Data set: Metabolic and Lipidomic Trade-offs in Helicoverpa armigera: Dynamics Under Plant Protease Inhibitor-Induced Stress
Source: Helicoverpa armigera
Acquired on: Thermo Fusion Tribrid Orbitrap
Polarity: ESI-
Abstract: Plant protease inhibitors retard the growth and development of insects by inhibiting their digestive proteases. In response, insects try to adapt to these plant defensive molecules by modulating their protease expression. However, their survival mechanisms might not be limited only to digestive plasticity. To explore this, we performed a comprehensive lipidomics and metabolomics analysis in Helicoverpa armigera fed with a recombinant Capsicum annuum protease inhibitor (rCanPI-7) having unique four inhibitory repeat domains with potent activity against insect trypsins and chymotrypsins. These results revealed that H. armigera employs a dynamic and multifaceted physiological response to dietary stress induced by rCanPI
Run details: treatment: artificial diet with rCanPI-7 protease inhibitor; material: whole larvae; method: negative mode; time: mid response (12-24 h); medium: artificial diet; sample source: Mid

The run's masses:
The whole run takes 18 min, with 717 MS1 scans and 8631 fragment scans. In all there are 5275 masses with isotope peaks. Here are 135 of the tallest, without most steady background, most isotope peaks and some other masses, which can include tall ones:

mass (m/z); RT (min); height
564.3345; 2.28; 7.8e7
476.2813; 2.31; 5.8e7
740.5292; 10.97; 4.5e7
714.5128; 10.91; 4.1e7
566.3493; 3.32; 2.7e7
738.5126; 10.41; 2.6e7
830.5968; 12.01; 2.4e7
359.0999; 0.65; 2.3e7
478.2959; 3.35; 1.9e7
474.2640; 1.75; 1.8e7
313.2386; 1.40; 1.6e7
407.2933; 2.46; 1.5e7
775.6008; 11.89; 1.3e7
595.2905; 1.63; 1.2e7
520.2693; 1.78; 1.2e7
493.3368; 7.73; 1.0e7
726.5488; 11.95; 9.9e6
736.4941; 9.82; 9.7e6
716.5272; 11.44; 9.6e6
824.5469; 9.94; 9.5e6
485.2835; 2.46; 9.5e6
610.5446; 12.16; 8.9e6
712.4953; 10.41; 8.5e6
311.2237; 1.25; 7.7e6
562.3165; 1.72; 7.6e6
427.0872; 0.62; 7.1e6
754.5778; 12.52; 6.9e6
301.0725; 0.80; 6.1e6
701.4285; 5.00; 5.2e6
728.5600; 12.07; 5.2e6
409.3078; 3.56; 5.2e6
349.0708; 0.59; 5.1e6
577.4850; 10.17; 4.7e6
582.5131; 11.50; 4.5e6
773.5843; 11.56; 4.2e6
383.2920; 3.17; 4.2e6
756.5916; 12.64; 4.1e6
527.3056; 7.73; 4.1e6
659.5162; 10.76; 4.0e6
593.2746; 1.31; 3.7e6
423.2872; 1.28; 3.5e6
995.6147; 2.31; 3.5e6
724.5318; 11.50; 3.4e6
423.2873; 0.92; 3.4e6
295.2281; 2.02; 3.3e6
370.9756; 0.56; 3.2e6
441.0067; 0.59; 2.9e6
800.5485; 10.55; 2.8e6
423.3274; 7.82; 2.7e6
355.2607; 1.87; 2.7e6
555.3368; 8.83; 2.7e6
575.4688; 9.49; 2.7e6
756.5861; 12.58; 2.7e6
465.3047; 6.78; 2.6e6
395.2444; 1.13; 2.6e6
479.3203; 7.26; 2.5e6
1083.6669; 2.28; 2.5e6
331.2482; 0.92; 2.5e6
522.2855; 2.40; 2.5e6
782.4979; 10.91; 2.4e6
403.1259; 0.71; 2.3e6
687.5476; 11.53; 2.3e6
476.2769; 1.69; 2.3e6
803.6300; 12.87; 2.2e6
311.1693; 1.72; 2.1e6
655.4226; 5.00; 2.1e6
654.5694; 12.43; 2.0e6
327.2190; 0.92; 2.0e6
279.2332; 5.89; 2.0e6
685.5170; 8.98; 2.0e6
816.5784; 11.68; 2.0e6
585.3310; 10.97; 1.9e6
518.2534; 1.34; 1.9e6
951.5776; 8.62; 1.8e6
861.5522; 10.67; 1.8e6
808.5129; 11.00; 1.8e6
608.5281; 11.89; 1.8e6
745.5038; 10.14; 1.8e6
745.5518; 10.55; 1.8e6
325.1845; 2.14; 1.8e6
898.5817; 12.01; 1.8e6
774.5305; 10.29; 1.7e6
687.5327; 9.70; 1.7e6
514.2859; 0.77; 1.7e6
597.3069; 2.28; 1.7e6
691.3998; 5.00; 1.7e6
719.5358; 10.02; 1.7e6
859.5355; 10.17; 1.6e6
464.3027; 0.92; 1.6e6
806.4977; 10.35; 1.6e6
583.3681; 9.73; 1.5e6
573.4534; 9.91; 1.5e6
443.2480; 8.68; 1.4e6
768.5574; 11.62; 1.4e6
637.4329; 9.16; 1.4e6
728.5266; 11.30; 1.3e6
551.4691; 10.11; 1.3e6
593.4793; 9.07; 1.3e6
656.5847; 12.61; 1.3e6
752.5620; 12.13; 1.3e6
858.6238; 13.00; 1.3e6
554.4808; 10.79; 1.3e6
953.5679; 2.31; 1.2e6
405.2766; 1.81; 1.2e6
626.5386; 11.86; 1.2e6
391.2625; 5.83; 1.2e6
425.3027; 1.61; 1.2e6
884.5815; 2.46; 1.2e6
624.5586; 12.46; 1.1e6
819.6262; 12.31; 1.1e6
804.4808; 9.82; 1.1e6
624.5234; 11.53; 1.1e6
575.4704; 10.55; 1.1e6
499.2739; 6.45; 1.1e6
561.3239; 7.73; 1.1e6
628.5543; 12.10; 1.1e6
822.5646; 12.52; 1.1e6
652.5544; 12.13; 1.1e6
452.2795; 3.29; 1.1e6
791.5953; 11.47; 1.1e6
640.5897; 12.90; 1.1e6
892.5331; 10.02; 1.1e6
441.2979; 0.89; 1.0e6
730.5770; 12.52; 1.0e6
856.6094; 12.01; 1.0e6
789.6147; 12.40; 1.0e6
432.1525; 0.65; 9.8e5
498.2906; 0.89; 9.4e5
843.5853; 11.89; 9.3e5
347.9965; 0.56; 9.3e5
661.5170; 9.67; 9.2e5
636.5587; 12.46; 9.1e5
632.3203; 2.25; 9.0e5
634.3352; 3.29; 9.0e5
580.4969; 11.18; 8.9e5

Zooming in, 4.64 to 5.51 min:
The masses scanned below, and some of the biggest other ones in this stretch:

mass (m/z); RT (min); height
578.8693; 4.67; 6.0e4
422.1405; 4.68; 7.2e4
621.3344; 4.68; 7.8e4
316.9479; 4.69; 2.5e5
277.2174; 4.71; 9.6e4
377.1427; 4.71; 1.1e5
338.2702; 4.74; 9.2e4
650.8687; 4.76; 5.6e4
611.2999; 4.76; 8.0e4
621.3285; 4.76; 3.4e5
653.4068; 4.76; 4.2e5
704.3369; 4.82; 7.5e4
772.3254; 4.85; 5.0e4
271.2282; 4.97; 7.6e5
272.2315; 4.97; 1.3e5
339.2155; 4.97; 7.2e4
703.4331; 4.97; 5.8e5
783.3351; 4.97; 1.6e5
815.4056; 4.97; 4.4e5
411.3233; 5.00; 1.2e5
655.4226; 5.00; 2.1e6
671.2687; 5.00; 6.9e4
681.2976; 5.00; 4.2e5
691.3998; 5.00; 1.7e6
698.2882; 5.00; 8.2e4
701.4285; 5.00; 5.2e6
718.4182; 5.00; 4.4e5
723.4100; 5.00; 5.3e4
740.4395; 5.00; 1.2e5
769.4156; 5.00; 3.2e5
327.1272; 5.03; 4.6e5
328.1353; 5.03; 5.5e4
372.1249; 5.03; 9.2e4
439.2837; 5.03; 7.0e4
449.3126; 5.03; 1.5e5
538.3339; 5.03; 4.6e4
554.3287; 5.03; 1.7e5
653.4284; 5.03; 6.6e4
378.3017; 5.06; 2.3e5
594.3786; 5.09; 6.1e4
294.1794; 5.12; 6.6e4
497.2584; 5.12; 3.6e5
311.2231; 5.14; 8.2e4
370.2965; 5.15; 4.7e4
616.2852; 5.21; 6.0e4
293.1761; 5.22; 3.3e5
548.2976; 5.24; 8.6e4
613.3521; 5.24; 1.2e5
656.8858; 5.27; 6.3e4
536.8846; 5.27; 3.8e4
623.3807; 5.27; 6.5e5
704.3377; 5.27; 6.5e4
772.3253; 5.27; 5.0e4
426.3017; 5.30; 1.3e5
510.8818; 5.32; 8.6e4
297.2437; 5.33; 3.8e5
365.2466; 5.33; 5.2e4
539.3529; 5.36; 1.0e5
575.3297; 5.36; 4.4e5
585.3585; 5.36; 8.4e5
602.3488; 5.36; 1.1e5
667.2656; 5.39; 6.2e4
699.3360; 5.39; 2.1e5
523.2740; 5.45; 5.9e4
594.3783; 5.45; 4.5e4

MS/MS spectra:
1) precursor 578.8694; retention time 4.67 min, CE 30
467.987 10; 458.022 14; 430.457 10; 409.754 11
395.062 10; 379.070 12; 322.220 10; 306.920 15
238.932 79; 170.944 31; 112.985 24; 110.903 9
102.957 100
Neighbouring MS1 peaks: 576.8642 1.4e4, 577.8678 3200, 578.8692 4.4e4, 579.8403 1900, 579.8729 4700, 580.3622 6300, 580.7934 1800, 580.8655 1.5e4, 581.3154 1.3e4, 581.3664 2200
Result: Reads as inorganic or metal-containing ion. (p = 0.80)

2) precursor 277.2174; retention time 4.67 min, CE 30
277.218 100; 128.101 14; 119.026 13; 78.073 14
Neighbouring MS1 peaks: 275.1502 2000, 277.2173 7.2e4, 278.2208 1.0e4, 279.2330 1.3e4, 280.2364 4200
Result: Best ion formula, uncertain: C18H29O2-.

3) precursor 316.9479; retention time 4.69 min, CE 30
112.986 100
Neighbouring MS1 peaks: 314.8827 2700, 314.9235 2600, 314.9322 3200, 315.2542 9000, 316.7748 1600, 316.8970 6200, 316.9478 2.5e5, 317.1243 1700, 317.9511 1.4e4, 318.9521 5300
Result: Reads as inorganic or metal-containing ion. A better scan would help confirm this. (p = 0.78)

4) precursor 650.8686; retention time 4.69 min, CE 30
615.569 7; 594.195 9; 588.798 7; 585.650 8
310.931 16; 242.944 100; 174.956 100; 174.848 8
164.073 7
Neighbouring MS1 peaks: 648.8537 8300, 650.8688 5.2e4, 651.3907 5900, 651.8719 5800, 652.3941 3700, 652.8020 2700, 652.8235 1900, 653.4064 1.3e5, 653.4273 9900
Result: Reads as inorganic or metal-containing ion. A better scan would help confirm this. (p = 0.78)

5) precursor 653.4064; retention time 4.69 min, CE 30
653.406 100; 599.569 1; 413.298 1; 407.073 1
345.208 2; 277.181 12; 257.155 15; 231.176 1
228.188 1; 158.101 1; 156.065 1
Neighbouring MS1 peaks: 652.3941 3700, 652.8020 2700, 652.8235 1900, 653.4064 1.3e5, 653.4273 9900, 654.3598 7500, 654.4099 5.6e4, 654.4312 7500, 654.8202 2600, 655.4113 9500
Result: C39H57O8-; most likely C39H58O8 as [M-H]-. No structure assigned. (p = 0.80).
Annotated peaks:
653.406 C39H57O8- precursor
345.208 C21H29O4-
277.181 C17H25O3-
257.155 C17H21O2-
231.176 C16H23O-
Structure candidates for C39H58O8 [M-H]-, most likely first:
CC(C)(C)c1cc(C=CC(=O)OCC(CO)(CO)COC(=O)CCc2cc(C(C)(C)C)c(O)c(C(C)(C)C)c2)cc(C(C)(C)C)c1O (in silico): 0.21
not listed: 0.79

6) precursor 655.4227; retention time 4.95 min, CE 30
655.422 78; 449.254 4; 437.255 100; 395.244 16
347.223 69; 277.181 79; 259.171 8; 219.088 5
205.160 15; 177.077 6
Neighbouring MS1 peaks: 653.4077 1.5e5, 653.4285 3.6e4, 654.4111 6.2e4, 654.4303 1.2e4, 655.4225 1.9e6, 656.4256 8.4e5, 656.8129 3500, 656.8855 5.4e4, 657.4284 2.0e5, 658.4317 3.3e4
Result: The ion is C39H59O8-. (p = 1.00).
Annotated peaks:
655.422 C39H59O8- precursor
449.254 C25H37O7-
437.255 C24H37O7-
395.244 C22H35O6-
347.223 C21H31O4-
277.181 C17H25O3-
259.171 C17H23O2-
219.088 C9H15O6-
205.160 C14H21O-
177.077 C7H13O5-

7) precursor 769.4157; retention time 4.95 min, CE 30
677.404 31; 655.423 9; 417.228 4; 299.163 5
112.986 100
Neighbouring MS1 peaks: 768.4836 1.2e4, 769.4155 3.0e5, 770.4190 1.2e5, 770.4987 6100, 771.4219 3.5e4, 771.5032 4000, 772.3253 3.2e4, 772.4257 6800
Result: Appears at about the same time as scan 6, and the two masses fit one molecule, C39H60O8, as [M-H]- there and [M+CF3COO]- here. The ion is then C41H60F3O10-.
Annotated peaks:
112.986 C2F3O2-

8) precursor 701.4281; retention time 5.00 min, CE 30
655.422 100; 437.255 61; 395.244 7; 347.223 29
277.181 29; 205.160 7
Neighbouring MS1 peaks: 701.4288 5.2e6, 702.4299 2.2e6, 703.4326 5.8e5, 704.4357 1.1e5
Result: Appears at about the same time as scan 6, and the two masses fit one molecule, C39H60O8, as [M-H]- there and [M+HCOO]- here. That would make the ion C40H61O10-.
Annotated peaks:
655.422 C39H59O8-
437.255 C24H37O7-
395.244 C22H35O6-
347.223 C21H31O4-
277.181 C17H25O3-
205.160 C14H21O-

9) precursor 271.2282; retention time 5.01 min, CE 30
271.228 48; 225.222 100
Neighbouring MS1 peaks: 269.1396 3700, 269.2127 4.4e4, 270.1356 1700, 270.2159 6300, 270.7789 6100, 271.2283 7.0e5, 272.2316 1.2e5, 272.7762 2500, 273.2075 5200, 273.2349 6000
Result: The ion is C16H31O3-. (p = 1.00).
Annotated peaks:
271.228 C16H31O3- precursor
225.222 C15H29O-

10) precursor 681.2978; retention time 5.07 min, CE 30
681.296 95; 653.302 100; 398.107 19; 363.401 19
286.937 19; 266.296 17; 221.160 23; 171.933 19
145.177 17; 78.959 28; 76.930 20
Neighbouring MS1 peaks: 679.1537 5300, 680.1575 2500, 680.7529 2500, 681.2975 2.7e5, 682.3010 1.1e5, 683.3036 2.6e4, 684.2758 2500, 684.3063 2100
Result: Losses from the precursor: CO to 653.302. Tentative formulas, best first: C34H51O10P2-, score 0.36. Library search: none.

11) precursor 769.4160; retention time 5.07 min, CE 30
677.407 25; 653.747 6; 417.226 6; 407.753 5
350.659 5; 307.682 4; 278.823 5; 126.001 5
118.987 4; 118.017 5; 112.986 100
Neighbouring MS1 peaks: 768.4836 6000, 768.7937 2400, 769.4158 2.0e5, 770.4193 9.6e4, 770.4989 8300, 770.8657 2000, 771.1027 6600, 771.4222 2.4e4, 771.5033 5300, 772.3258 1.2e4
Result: Elutes with scan 6, and the two masses fit one molecule, C39H60O8, as [M-H]- there and [M+CF3COO]- here. That would make the ion C41H60F3O10-.
Annotated peaks:
112.986 C2F3O2-

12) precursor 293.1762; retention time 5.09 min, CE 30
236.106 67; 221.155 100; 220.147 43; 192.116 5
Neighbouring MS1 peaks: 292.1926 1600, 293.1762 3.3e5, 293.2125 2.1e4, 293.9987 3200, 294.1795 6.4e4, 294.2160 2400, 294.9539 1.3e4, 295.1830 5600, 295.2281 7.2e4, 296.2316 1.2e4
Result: The ion is best explained as C17H25O4-.
Annotated peaks:
236.106 C13H16O4-•
221.155 C14H21O2-
220.147 C14H20O2-•

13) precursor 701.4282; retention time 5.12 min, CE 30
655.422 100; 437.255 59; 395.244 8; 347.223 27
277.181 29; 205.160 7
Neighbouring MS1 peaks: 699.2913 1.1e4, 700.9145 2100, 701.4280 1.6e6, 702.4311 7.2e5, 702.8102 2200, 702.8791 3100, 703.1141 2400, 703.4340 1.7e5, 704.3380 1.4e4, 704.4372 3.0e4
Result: Elutes with scan 6, and together they fit one molecule, C39H60O8, as [M-H]- there and [M+HCOO]- here. That would make the ion C40H61O10-.
Annotated peaks:
655.422 C39H59O8-
437.255 C24H37O7-
395.244 C22H35O6-
347.223 C21H31O4-
277.181 C17H25O3-
205.160 C14H21O-

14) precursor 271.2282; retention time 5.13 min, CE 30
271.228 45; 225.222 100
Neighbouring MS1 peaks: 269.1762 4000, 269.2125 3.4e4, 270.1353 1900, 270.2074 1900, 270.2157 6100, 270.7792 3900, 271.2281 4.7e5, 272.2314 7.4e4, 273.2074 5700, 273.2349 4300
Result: The ion is C16H31O3-. (p = 1.00).
Annotated peaks:
271.228 C16H31O3- precursor
225.222 C15H29O-

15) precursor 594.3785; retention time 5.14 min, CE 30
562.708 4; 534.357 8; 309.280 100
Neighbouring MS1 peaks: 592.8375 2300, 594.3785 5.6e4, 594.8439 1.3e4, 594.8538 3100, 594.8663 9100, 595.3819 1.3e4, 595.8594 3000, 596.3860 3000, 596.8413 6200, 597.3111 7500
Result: Level 3: LPC 20:1 | C28H56NO7P | [M+HCOO]-.
Annotated peaks:
534.357 C27H53NO7P-
309.280 C20H37O2-

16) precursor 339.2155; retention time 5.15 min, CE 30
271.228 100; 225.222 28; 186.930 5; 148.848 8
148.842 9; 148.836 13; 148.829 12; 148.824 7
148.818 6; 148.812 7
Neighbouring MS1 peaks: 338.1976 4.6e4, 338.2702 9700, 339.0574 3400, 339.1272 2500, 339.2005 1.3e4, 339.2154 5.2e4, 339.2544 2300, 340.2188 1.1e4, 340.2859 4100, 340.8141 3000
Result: The ion is C17H32NaO5-. (p = 0.92). Class: Fatty Acyls. This ion alone may not settle the call.
Annotated peaks:
271.228 C16H31O3-
225.222 C15H29O-

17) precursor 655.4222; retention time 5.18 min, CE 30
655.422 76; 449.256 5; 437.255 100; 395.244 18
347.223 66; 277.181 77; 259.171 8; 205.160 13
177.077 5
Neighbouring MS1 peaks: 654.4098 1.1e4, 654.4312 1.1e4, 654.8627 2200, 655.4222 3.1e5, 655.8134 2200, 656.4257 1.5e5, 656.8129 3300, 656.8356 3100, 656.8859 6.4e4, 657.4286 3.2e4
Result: C39H59O8-; most likely C39H60O8 as [M-H]-. No structure assigned. (p = 1.00).
Annotated peaks:
655.422 C39H59O8- precursor
449.256 C25H37O7-
437.255 C24H37O7-
395.244 C22H35O6-
347.223 C21H31O4-
277.181 C17H25O3-
259.171 C17H23O2-
205.160 C14H21O-
177.077 C7H13O5-
Structure candidates for C39H60O8 [M-H]-, most likely first:
CC(C)(C)c1cc(CCC(=O)OCC(CO)(CO)COC(=O)CCc2cc(C(C)(C)C)c(O)c(C(C)(C)C)c2)cc(C(C)(C)C)c1O: 0.55
not listed: 0.45

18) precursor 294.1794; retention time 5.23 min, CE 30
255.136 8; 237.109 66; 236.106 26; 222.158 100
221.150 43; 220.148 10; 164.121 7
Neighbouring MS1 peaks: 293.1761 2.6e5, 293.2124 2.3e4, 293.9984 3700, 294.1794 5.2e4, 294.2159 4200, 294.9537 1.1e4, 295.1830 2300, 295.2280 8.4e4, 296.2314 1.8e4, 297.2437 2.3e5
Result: The ion is C17H25O4-. The selected precursor is its M+1 isotope peak.

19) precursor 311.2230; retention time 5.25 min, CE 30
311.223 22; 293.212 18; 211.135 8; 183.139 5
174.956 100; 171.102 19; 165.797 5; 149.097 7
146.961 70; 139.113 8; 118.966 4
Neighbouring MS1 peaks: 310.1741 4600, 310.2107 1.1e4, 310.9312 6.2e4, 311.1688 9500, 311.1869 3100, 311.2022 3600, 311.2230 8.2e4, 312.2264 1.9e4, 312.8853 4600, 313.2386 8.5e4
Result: Best ion formula, uncertain: C18H31O4-. Much of the strong signal is not assigned to this ion. The spectrum may be mixed.

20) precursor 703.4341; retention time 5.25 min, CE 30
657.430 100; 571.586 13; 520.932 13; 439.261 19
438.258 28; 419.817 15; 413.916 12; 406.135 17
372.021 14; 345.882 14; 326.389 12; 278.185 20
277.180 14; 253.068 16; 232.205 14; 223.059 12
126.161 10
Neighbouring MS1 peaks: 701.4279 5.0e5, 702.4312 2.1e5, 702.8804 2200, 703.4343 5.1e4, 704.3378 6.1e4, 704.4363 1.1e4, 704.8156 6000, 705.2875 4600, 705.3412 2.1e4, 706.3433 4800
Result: The ion is C40H61O10-. The selected precursor is its M+2 isotope peak.

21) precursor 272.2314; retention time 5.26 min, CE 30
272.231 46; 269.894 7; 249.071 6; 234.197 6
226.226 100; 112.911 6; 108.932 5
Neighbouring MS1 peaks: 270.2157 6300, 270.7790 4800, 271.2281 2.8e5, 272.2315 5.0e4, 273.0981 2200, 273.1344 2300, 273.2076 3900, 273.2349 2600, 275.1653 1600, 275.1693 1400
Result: The ion is C16H31O3-. The selected precursor is its M+1 isotope peak.

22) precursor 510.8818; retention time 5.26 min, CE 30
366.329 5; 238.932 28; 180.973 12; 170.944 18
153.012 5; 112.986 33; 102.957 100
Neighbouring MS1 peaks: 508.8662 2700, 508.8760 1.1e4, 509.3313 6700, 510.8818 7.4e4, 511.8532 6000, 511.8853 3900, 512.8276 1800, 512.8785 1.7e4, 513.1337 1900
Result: Reads as inorganic or metal-containing ion. (p = 0.80)

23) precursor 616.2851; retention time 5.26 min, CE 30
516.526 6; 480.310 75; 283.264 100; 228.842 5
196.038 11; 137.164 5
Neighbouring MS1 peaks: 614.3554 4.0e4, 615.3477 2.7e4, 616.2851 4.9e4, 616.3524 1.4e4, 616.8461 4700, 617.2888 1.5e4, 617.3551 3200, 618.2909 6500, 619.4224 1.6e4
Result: Tentative formulas, best first: C36H43NO6P-, score 0.24. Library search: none.

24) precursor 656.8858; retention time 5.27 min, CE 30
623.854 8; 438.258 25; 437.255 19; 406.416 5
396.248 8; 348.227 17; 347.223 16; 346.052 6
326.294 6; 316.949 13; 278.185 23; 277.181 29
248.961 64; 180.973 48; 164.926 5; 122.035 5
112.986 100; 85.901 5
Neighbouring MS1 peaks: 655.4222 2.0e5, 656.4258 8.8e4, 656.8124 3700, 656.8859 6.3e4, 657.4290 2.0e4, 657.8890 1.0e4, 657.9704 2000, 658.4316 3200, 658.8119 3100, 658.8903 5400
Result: Reads as salt cluster ion (C10H10O20Na9-). (p = 0.64) The spectrum may be mixed.

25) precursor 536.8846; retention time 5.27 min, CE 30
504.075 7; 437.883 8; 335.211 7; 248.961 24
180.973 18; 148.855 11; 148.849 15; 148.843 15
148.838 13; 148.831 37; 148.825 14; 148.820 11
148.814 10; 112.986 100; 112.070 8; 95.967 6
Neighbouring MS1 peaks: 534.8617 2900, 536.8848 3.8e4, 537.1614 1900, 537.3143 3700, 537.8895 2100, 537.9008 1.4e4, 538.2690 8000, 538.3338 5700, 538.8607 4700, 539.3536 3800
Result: Reads as inorganic or metal-containing ion. (p = 0.80)

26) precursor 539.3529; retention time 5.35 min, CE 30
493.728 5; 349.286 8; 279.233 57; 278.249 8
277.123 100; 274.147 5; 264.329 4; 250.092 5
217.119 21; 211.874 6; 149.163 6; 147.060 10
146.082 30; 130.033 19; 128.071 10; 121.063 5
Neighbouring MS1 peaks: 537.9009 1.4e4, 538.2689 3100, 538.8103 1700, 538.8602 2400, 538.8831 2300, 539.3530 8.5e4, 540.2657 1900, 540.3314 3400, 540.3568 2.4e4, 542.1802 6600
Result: C29H51N2O5S-; most likely C29H52N2O5S as [M-H]-. No structure assigned. (p = 0.96). Class: Fatty Acyls.
Annotated peaks:
349.286 C21H37N2O2-
279.233 C18H31O2-
278.249 C18H32NO-
250.092 C13H16NO2S-
217.119 C9H17N2O4-
147.060 C5H11N2OS-
146.082 C6H12NO3-
130.033 C5H8NOS-
128.071 C6H10NO2-
121.063 C3H9N2O3-
Structure candidates for C29H52N2O5S [M-H]-, most likely first:
CCCCCC=CCC=CCCCCCCCC(=O)SCCNC(=O)CCNC(=O)C(O)C(C)(C)CO (in silico): 0.14
CCCCCC=CCC=CCCCCCCCC(=O)OCC(C)(C)C(O)C(=O)NCCC(=O)NCCS (in silico): 0.05
not listed: 0.81

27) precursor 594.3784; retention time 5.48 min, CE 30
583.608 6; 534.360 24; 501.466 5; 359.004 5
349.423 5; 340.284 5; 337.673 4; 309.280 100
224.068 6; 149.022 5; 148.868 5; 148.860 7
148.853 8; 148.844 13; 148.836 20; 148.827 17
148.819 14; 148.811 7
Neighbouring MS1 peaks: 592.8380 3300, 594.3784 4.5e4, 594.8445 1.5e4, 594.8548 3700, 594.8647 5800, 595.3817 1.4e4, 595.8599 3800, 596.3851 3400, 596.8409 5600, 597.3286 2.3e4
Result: Lipid: LPC 20:1 (C28H56NO7P, [M+HCOO]-).
Annotated peaks:
309.280 C20H37O2-
224.068 C7H15NO5P-

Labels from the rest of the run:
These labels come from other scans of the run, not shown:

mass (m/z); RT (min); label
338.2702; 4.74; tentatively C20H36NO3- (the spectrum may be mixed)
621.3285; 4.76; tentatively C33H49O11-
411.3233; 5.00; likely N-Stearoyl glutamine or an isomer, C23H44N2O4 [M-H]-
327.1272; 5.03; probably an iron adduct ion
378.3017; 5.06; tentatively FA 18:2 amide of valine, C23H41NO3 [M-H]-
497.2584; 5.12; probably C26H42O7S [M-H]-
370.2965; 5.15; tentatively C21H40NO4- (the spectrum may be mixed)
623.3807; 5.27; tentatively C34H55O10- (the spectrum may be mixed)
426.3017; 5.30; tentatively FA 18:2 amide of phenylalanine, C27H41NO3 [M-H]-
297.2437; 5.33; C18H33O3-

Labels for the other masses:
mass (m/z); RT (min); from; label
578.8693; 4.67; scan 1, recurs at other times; probably an inorganic or metal-containing ion (perhaps background, or a peak's tail)
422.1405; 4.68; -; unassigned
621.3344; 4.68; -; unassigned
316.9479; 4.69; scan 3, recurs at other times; probably an inorganic or metal-containing ion (perhaps background, or a peak's tail)
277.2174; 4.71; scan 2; tentatively C18H29O2-
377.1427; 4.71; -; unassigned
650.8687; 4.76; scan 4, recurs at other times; probably an inorganic or metal-containing ion (perhaps background, or a peak's tail)
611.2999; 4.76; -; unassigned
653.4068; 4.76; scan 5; probably C39H58O8 [M-H]-
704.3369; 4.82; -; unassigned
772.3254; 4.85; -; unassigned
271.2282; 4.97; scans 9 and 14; C16H31O3-
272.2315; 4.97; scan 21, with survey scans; probably an isotope peak of 271.2282
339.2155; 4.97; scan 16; probably C17H32NaO5-
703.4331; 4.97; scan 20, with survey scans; probably an isotope peak of 701.4285
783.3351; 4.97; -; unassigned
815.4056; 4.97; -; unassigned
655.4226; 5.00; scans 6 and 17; probably C39H60O8 [M-H]-
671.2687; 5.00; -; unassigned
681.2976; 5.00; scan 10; unassigned
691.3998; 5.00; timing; probably [M+Cl]- of the molecule that gives 655.4226 (C39H60O8)
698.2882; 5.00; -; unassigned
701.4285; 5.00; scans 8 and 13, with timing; probably [M+HCOO]- of the molecule that gives 655.4226 (C39H60O8)
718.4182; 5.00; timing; probably [M+NO3]- of the molecule that gives 655.4226 (C39H60O8)
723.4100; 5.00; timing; probably [M-H+HCOONa]- of the molecule that gives 655.4226 (C39H60O8)
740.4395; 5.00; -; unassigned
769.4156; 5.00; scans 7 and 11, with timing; probably [M+CF3COO]- of the molecule that gives 655.4226 (C39H60O8)
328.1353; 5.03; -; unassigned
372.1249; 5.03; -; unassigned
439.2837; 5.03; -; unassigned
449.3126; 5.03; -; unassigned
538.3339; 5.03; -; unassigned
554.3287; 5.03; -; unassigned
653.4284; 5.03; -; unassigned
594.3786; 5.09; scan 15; LPC 20:1, C28H56NO7P [M+HCOO]-
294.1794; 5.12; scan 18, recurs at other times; perhaps an isotope peak of C17H25O4- (perhaps background, or a peak's tail)
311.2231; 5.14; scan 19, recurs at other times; tentatively C18H31O4- (the spectrum may be mixed) (perhaps background, or a peak's tail)
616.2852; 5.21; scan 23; unassigned
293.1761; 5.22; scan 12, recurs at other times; C17H25O4- (perhaps background, or a peak's tail)
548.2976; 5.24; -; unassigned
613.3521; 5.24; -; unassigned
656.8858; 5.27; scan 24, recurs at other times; probably a salt cluster ion (perhaps background, or a peak's tail)
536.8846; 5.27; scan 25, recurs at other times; probably an inorganic or metal-containing ion (perhaps background, or a peak's tail)
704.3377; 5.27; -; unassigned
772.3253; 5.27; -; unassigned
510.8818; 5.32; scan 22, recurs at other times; probably an inorganic or metal-containing ion (perhaps background, or a peak's tail)
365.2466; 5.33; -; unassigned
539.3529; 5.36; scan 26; probably C29H52N2O5S [M-H]-
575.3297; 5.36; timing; probably [M+Cl]- of the molecule that gives 539.3529 (C29H52N2O5S)
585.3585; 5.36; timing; probably [M+HCOO]- of the molecule that gives 539.3529 (C29H52N2O5S)
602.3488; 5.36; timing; probably [M+NO3]- of the molecule that gives 539.3529 (C29H52N2O5S)
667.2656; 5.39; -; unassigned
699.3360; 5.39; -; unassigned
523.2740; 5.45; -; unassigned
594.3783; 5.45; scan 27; LPC 20:1, C28H56NO7P [M+HCOO]-

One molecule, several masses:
- At 5.00 min, 6 masses probably come from one molecule, C39H60O8: 655.4226 [M-H]-, 701.4285 [M+HCOO]-, 691.3998 [M+Cl]-, 718.4182 [M+NO3]-, 723.4100 [M-H+HCOONa]- and 769.4156 [M+CF3COO]-.
- At 5.36 min, 4 masses probably come from one molecule, C29H52N2O5S: 539.3529 [M-H]-, 585.3585 [M+HCOO]-, 575.3297 [M+Cl]- and 602.3488 [M+NO3]-.